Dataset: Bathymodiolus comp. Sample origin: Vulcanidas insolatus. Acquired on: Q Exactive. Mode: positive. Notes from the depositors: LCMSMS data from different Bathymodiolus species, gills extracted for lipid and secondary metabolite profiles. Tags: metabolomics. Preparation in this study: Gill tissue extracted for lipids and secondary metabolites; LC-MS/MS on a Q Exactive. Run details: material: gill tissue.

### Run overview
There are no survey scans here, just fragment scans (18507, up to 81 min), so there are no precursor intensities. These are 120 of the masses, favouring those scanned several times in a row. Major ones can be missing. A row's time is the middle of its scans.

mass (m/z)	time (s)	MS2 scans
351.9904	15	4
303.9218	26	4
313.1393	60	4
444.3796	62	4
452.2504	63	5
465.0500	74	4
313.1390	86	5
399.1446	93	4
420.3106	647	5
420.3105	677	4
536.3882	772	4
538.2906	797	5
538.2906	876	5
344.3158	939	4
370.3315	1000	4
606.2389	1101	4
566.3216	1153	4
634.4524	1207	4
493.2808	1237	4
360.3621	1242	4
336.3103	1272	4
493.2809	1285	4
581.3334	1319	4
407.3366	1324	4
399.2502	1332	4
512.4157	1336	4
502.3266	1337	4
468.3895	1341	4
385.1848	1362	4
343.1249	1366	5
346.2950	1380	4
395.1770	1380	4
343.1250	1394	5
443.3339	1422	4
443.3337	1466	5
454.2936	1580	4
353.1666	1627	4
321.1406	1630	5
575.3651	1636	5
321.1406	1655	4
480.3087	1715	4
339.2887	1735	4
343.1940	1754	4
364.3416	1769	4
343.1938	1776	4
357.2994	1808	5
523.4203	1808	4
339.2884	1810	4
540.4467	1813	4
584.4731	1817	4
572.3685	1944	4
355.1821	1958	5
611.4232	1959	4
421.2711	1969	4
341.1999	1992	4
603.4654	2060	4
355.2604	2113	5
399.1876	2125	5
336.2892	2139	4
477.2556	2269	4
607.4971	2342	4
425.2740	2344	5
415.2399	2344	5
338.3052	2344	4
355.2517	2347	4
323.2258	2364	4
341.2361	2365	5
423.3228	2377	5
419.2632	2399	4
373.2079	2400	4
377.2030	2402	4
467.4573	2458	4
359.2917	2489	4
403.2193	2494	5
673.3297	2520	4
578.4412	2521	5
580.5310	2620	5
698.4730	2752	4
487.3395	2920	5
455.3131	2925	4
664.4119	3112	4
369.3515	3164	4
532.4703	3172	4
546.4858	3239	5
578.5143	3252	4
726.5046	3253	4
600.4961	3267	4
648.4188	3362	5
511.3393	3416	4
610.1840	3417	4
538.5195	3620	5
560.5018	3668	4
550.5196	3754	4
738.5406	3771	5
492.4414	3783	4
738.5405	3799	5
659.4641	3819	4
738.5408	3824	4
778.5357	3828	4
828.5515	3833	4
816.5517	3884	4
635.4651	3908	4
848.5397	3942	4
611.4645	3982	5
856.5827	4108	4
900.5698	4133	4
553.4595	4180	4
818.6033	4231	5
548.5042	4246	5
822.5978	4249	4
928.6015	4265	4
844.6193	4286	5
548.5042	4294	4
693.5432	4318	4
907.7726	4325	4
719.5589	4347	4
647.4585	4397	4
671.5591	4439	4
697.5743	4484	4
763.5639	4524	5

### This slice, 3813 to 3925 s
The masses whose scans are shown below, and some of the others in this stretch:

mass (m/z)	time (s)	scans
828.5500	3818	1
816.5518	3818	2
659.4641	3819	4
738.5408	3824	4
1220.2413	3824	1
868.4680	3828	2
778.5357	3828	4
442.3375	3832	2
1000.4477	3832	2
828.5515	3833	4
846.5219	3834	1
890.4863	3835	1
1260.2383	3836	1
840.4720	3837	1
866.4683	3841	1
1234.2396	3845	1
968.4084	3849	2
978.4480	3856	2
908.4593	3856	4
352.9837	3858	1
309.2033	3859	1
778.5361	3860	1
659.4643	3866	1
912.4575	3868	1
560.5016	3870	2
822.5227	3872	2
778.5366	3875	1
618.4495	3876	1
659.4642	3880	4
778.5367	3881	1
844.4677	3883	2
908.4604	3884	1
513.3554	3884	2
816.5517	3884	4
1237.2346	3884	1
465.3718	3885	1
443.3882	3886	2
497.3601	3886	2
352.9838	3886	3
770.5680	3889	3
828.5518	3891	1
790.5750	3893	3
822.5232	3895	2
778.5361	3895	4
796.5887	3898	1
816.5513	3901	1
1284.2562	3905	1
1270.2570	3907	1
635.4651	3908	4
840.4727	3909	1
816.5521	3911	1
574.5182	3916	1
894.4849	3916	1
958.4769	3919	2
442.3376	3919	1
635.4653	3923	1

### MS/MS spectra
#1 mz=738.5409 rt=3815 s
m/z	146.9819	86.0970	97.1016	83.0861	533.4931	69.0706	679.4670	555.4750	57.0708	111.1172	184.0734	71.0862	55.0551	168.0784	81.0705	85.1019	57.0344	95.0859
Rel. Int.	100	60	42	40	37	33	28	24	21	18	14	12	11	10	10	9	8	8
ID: Ion C40H78NNaO7P+, likely [M+Na]+ of C40H78NO7P; structure open. Confidence 0.93. Likely class: Glycerophospholipids.
Fragment ions:
555.4750 = C35H64NaO3+
146.9819 = C2H5NaO4P+
111.1172 = C8H15+
97.1016 = C7H13+
95.0859 = C7H11+
86.0970 = C5H12N+
85.1019 = C6H13+
83.0861 = C6H11+
81.0705 = C6H9+
71.0862 = C5H11+
69.0706 = C5H9+
57.0708 = C4H9+
57.0344 = C3H5O+
55.0551 = C4H7+

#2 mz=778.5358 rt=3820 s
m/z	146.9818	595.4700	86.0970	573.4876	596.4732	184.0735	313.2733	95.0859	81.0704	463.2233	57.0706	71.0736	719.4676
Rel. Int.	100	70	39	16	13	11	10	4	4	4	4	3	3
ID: Ion C42H78NNaO8P+, likely [M+Na]+ of C42H78NO8P; structure open. Confidence 0.93. Likely class: Glycerophospholipids.
Fragment ions:
146.9818 = C2H5NaO4P+
95.0859 = C7H11+
86.0970 = C5H12N+
81.0704 = C6H9+

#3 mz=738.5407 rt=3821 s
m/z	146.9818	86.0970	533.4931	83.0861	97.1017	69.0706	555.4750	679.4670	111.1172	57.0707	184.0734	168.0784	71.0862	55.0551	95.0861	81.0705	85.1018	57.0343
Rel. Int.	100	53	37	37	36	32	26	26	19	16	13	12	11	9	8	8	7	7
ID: Ion C40H78NNaO7P+, likely [M+Na]+ of C40H78NO7P; structure open. Confidence 0.93. Likely class: Glycerophospholipids.
Fragment ions:
555.4750 = C35H64NaO3+
146.9818 = C2H5NaO4P+
111.1172 = C8H15+
97.1017 = C7H13+
95.0861 = C7H11+
86.0970 = C5H12N+
85.1018 = C6H13+
83.0861 = C6H11+
81.0705 = C6H9+
71.0862 = C5H11+
69.0706 = C5H9+
57.0707 = C4H9+
57.0343 = C3H5O+
55.0551 = C4H7+

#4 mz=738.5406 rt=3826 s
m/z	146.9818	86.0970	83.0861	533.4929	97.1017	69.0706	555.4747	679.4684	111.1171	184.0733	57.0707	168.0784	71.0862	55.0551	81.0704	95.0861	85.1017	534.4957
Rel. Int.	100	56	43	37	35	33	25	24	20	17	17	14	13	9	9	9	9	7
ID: Ion C40H78NNaO7P+, likely [M+Na]+ of C40H78NO7P; structure open. Confidence 0.93.
Fragment ions:
679.4684 = C37H69NaO7P+ (C3H9N lost)
555.4747 = C35H64NaO3+
146.9818 = C2H5NaO4P+
111.1171 = C8H15+
97.1017 = C7H13+
95.0861 = C7H11+
86.0970 = C5H12N+
85.1017 = C6H13+
83.0861 = C6H11+
81.0704 = C6H9+
71.0862 = C5H11+
69.0706 = C5H9+
57.0707 = C4H9+
55.0551 = C4H7+

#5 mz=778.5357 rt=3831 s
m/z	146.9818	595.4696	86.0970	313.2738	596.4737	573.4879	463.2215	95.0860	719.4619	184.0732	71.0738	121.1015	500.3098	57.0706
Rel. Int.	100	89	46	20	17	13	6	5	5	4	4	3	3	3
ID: Ion C42H78NNaO8P+, likely [M+Na]+ of C42H78NO8P; structure open. Confidence 0.92. Likely class: Glycerophospholipids.
Fragment ions:
313.2738 = C19H37O3+
146.9818 = C2H5NaO4P+
95.0860 = C7H11+
86.0970 = C5H12N+

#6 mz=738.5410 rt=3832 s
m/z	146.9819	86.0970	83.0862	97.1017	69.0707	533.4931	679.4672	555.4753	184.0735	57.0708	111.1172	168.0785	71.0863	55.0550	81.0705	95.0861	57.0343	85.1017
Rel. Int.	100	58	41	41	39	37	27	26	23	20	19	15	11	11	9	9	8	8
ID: Ion C40H78NNaO7P+, likely [M+Na]+ of C40H78NO7P; structure open. Confidence 0.93. Likely class: Glycerophospholipids.
Fragment ions:
679.4672 = C37H69NaO7P+ (C3H9N lost)
555.4753 = C35H64NaO3+
146.9819 = C2H5NaO4P+
111.1172 = C8H15+
97.1017 = C7H13+
95.0861 = C7H11+
86.0970 = C5H12N+
85.1017 = C6H13+
83.0862 = C6H11+
81.0705 = C6H9+
71.0863 = C5H11+
69.0707 = C5H9+
57.0708 = C4H9+
57.0343 = C3H5O+
55.0550 = C4H7+

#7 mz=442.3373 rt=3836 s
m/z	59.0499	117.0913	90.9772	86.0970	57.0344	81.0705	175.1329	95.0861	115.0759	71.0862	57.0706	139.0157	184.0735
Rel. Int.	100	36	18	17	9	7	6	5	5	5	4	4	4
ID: PPG (7), CC(O)COC(C)COC(C)COC(C)COC(C)COC(C)COC(C)CO or a close isomer (C21H44O8, [M+NH4]+). Confidence 0.91. Likely class: Organooxygen compounds.
Chance of each structure for C21H44O8 [M+NH4]+:
PPG (7), CC(O)COC(C)COC(C)COC(C)COC(C)COC(C)COC(C)CO, p=0.33
CC(O)COCC(C)OCC(C)OCC(C)OCC(C)OCC(C)OCC(C)O, p=0.06
none of these, p=0.61
Fragment ions:
175.1329 = C9H19O3+
117.0913 = C6H13O2+
115.0759 = C6H11O2+
95.0861 = C7H11+
81.0705 = C6H9+
71.0862 = C5H11+
59.0499 = C3H7O+
57.0706 = C4H9+
57.0344 = C3H5O+

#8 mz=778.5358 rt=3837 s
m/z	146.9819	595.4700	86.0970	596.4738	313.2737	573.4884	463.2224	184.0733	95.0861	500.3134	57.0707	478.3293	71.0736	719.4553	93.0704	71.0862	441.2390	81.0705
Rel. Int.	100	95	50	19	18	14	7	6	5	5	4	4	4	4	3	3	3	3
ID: Ion C42H78NNaO8P+, likely [M+Na]+ of C42H78NO8P; structure open. Confidence 0.92. Likely class: Glycerophospholipids.
Fragment ions:
463.2224 = C23H37NaO6P+
313.2737 = C19H37O3+
146.9819 = C2H5NaO4P+
95.0861 = C7H11+
86.0970 = C5H12N+
57.0707 = C4H9+

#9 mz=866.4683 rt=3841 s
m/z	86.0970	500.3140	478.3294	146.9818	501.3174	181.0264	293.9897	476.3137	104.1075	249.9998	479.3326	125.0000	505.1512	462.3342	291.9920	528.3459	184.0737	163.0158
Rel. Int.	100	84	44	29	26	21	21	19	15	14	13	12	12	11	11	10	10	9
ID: Fragments with one fitting formula: 104.1075 C5H14NO+, 86.0970 C5H12N+. Possible markers: 104.1075 (choline).

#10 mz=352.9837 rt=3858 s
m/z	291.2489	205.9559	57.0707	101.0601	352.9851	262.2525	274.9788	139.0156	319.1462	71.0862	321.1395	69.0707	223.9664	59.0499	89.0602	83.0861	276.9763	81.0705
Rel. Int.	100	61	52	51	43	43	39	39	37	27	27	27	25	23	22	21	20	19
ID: Fragments with one fitting formula: 101.0601 C5H9O2+, 89.0602 C4H9O2+, 83.0861 C6H11+, 81.0705 C6H9+, 71.0862 C5H11+. Possible markers: 89.0602 (polyethylene glycol unit).

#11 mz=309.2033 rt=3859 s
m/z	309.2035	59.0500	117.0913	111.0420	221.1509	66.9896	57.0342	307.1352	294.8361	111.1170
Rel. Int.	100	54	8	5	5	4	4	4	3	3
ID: [M+Na]+ of C16H30O4; a weak lead is 2,2,4-Trimethyl-1,3-pentadienol diisobutyrate, CC(C)C(=O)OCC(C)(C)C(OC(=O)C(C)C)C(C)C or something close to it. Confidence 0.60.
Chance of each structure for C16H30O4 [M+Na]+:
2,2,4-Trimethyl-1,3-pentadienol diisobutyrate, CC(C)C(=O)OCC(C)(C)C(OC(=O)C(C)C)C(C)C, p=0.30
none of these, p=0.70
Fragment ions:
309.2035 = C16H30NaO4+ precursor
117.0913 = C6H13O2+
111.1170 = C8H15+
111.0420 = C4H8NaO2+
59.0500 = C3H7O+
57.0342 = C3H5O+

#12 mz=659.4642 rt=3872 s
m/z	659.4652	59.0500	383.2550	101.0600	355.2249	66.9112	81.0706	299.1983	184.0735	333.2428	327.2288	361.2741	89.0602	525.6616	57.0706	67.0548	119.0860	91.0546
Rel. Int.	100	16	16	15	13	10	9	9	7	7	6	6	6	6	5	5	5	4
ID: Fragments with one fitting formula: 119.0860 C9H11+, 101.0600 C5H9O2+, 91.0546 C7H7+, 89.0602 C4H9O2+, 81.0706 C6H9+, 67.0548 C5H7+, 57.0706 C4H9+. Possible markers: 91.0546 (benzyl or tropylium), 89.0602 (polyethylene glycol unit).

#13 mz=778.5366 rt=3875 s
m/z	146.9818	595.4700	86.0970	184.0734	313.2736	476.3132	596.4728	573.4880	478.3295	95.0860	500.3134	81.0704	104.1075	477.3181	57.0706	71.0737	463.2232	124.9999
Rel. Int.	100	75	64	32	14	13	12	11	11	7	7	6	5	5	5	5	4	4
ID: Ion C42H78NNaO8P+, likely [M+Na]+ of C42H78NO8P; structure open. Confidence 0.91.
Fragment ions:
476.3132 = C22H48NNaO6P+
463.2232 = C23H37NaO6P+
146.9818 = C2H5NaO4P+
104.1075 = C5H14NO+
95.0860 = C7H11+
86.0970 = C5H12N+
81.0704 = C6H9+
57.0706 = C4H9+

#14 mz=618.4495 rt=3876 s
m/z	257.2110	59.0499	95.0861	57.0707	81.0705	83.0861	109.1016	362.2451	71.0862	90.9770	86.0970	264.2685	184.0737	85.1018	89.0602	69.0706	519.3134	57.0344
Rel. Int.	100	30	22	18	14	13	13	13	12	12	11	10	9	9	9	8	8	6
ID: A weak lead: PE O-28:2, C33H64NO7P, [M+H]+. Confidence 0.66.
Fragment ions:
264.2685 = C18H34N+
257.2110 = C15H29O3+
184.0737 = C5H15NO4P+
109.1016 = C8H13+
95.0861 = C7H11+
86.0970 = C5H12N+
85.1018 = C6H13+
83.0861 = C6H11+
81.0705 = C6H9+
71.0862 = C5H11+
69.0706 = C5H9+
59.0499 = C3H7O+
57.0707 = C4H9+
57.0344 = C3H5O+

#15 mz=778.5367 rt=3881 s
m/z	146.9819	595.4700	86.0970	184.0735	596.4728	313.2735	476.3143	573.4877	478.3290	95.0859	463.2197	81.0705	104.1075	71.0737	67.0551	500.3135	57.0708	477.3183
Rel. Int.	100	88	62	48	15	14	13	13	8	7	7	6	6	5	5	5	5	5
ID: Ion C42H78NNaO8P+, likely [M+Na]+ of C42H78NO8P; structure open. Confidence 0.91. Likely class: Glycerophospholipids.
Fragment ions:
478.3290 = C22H50NNaO6P+
146.9819 = C2H5NaO4P+
104.1075 = C5H14NO+
95.0859 = C7H11+
86.0970 = C5H12N+
81.0705 = C6H9+
67.0551 = C5H7+
57.0708 = C4H9+

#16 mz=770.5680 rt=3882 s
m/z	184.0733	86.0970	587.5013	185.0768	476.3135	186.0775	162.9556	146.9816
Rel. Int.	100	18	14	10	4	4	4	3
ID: Ion C43H81NO8P+, likely [M+H]+ of C43H80NO8P; structure open. Confidence 0.95. Likely class: Glycerophospholipids.
Fragment ions:
476.3135 = C24H47NO6P+
184.0733 = C5H15NO4P+
86.0970 = C5H12N+

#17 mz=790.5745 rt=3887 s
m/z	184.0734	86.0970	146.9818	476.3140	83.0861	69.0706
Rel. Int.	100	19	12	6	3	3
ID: [M+H]+ of PC O-38:7, C46H80NO7P. Confidence 0.90.
Fragment ions:
476.3140 = C24H47NO6P+
184.0734 = C5H15NO4P+
86.0970 = C5H12N+

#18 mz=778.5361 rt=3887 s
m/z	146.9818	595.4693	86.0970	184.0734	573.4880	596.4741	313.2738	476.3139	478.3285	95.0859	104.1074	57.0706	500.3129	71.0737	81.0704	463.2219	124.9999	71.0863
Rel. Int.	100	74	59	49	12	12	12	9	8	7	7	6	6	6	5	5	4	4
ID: Ion C42H78NNaO8P+, likely [M+Na]+ of C42H78NO8P; structure open. Confidence 0.91. Likely class: Glycerophospholipids.
Fragment ions:
500.3129 = C24H48NNaO6P+
478.3285 = C22H50NNaO6P+
463.2219 = C23H37NaO6P+
313.2738 = C19H37O3+
146.9818 = C2H5NaO4P+
104.1074 = C5H14NO+
95.0859 = C7H11+
86.0970 = C5H12N+
81.0704 = C6H9+
71.0863 = C5H11+
57.0706 = C4H9+

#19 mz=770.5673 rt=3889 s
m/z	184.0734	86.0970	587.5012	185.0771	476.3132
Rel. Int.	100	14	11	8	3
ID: Ion C43H81NO8P+, likely [M+H]+ of C43H80NO8P; structure open. Confidence 0.96. Likely class: Glycerophospholipids.
Fragment ions:
184.0734 = C5H15NO4P+
86.0970 = C5H12N+

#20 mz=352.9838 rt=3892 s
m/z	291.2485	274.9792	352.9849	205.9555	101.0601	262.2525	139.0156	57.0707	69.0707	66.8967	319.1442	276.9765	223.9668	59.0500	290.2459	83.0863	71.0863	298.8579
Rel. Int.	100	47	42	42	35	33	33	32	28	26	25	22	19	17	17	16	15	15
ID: Fragments with one fitting formula: 101.0601 C5H9O2+, 83.0863 C6H11+, 71.0863 C5H11+.

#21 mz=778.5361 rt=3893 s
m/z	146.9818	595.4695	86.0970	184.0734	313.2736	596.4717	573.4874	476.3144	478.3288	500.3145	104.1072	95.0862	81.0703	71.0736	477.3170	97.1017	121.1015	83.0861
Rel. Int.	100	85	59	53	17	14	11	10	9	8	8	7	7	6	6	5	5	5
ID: Ion C42H78NNaO8P+, likely [M+Na]+ of C42H78NO8P; structure open. Confidence 0.91. Likely class: Glycerophospholipids.
Fragment ions:
573.4874 = C35H66NaO4+
478.3288 = C22H50NNaO6P+
313.2736 = C19H37O3+
146.9818 = C2H5NaO4P+
121.1015 = C9H13+
104.1072 = C5H14NO+
97.1017 = C7H13+
95.0862 = C7H11+
86.0970 = C5H12N+
83.0861 = C6H11+
81.0703 = C6H9+

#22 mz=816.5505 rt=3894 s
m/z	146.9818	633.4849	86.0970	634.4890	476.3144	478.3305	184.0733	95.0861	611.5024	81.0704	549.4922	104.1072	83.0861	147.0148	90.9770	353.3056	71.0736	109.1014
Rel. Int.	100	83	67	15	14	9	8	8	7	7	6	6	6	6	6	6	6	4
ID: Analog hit: PC 36:4 | [M+Na]+ | delta +12.0000 | +C. (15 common, 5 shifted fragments) Formula C45H80NO8P, [M+Na]+. The formula is firmer than the structure.
Fragment ions:
633.4849 = C33H71NaO7P+
146.9818 = C2H5NaO4P+
109.1014 = C8H13+
95.0861 = C7H11+
86.0970 = C5H12N+
83.0861 = C6H11+
81.0704 = C6H9+

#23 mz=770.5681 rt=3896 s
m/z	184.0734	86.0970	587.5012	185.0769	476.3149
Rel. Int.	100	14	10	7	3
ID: Ion C43H81NO8P+, likely [M+H]+ of C43H80NO8P; structure open. Confidence 0.96.
Fragment ions:
184.0734 = C5H15NO4P+
86.0970 = C5H12N+

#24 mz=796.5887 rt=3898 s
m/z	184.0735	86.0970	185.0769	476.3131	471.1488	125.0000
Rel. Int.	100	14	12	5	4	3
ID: Best ion formula, uncertain: C45H83NO8P+.
Fragment ions:
184.0735 = C5H15NO4P+
86.0970 = C5H12N+

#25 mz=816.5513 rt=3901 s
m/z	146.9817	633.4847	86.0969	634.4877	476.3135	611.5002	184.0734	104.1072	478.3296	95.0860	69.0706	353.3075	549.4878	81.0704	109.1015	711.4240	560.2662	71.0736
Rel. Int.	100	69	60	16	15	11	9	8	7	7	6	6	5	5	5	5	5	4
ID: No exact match. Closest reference: PC 36:4 ([M+Na]+ 804.5514), shifted by +12.0000 (+C). (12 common, 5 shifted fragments) That gives C45H80NO8P ([M+Na]+). The scaffold is a hypothesis.
Fragment ions:
633.4847 = C33H71NaO7P+
146.9817 = C2H5NaO4P+
109.1015 = C8H13+
95.0860 = C7H11+
86.0969 = C5H12N+
81.0704 = C6H9+

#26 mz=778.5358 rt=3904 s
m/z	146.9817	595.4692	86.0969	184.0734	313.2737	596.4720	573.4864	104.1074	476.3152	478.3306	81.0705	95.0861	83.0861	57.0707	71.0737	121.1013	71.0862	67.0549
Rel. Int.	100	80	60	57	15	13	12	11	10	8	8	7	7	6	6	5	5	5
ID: Ion C42H78NNaO8P+, likely [M+Na]+ of C42H78NO8P; structure open. Confidence 0.91. Likely class: Glycerophospholipids.
Fragment ions:
573.4864 = C35H66NaO4+
478.3306 = C24H49NO6P+
476.3152 = C24H47NO6P+
313.2737 = C19H37O3+
146.9817 = C2H5NaO4P+
121.1013 = C9H13+
104.1074 = C5H14NO+
95.0861 = C7H11+
86.0969 = C5H12N+
83.0861 = C6H11+
81.0705 = C6H9+
71.0862 = C5H11+
67.0549 = C5H7+
57.0707 = C4H9+

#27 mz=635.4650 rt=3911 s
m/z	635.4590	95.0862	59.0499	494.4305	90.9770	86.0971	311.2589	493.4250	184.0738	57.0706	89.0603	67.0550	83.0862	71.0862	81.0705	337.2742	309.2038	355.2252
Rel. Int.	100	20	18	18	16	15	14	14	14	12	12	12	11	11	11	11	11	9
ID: Fragments with one fitting formula: 95.0862 C7H11+, 89.0603 C4H9O2+, 86.0971 C5H12N+, 83.0862 C6H11+, 81.0705 C6H9+, 71.0862 C5H11+, 67.0550 C5H7+, 59.0499 C3H7O+, 57.0706 C4H9+. Possible markers: 89.0603 (polyethylene glycol unit).

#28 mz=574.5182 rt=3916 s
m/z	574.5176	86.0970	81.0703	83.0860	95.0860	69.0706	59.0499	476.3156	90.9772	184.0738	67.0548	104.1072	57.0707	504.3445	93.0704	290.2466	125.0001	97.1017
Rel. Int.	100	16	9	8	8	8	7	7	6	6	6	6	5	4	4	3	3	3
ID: Tentative formulas, best first: C37H68NO3+ 0.50. Top candidate: [M+H]+ of C37H67NO3. If C37H68NO3+: assigned product ions: 104.1072 C5H14NO+, 97.1017 C7H13+, 95.0860 C7H11+, 93.0704 C7H9+, 86.0970 C5H12N+, 83.0860 C6H11+, 81.0703 C6H9+, 69.0706 C5H9+, 67.0548 C5H7+, 59.0499 C3H7O+, 57.0707 C4H9+.

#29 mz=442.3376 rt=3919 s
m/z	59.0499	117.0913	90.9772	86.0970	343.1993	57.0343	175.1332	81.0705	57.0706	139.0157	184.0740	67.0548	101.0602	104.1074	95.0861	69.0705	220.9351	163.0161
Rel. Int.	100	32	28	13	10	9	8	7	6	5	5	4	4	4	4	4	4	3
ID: [M+NH4]+ of C21H44O8; probably PPG (7), CC(O)COC(C)COC(C)COC(C)COC(C)COC(C)COC(C)CO or a near isomer. Confidence 0.90. Likely class: Organooxygen compounds.
Chance of each structure for C21H44O8 [M+NH4]+:
PPG (7), CC(O)COC(C)COC(C)COC(C)COC(C)COC(C)COC(C)CO, p=0.33
CC(O)COCC(C)OCC(C)OCC(C)OCC(C)OCC(C)OCC(C)O, p=0.06
none of these, p=0.61
Fragment ions:
175.1332 = C9H19O3+
117.0913 = C6H13O2+
81.0705 = C6H9+
67.0548 = C5H7+
59.0499 = C3H7O+
57.0706 = C4H9+
57.0343 = C3H5O+

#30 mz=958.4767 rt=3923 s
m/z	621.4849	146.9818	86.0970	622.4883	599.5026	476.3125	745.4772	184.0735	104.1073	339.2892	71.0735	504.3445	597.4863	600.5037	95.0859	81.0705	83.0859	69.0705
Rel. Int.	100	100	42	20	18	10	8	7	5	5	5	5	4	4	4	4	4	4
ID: Fragments with one fitting formula: 104.1073 C5H14NO+, 86.0970 C5H12N+.

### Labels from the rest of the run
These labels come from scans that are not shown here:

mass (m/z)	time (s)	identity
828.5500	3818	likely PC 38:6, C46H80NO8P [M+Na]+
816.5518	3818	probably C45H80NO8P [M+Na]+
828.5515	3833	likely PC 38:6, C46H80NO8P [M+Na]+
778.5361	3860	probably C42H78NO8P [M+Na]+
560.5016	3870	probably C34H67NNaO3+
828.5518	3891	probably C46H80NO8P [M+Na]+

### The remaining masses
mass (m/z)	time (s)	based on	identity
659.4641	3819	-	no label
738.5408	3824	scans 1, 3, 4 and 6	probably C40H78NO7P [M+Na]+
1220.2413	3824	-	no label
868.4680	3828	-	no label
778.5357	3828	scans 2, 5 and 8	probably C42H78NO8P [M+Na]+
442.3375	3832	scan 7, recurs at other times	PPG (7) or an isomer, C21H44O8 [M+NH4]+, usually a lab contaminant (perhaps background, or a peak's tail)
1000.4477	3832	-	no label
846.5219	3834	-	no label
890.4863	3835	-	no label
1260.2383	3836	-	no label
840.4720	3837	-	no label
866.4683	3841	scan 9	no label
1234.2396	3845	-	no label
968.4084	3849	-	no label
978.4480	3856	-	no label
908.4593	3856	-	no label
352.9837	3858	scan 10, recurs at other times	no label (perhaps background, or a peak's tail)
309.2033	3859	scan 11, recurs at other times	tentatively 2,2,4-Trimethyl-1,3-pentadienol diisobutyrate or an isomer, C16H30O4 [M+Na]+, usually a lab contaminant (perhaps background, or a peak's tail)
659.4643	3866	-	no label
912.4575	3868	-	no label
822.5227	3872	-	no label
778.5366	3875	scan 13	probably C42H78NO8P [M+Na]+
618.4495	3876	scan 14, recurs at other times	tentatively PE O-28:2, C33H64NO7P [M+H]+ (perhaps background, or a peak's tail)
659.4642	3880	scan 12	no label
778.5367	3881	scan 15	probably C42H78NO8P [M+Na]+
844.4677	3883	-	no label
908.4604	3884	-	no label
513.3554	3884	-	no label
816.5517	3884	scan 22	probably C45H80NO8P [M+Na]+
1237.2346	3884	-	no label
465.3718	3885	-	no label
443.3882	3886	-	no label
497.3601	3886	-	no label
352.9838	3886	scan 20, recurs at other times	no label (perhaps background, or a peak's tail)
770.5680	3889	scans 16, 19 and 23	probably C43H80NO8P [M+H]+
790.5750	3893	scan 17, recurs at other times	PC O-38:7, C46H80NO7P [M+H]+ (perhaps background, or a peak's tail)
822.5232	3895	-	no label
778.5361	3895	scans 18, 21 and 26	probably C42H78NO8P [M+Na]+
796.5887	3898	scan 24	tentatively C45H83NO8P+
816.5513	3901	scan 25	probably C45H80NO8P [M+Na]+
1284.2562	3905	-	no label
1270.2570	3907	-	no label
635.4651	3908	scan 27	no label
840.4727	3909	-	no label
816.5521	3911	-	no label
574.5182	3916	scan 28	no label
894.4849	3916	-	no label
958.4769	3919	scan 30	no label
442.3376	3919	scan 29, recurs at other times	likely PPG (7) or an isomer, C21H44O8 [M+NH4]+, usually a lab contaminant (perhaps background, or a peak's tail)
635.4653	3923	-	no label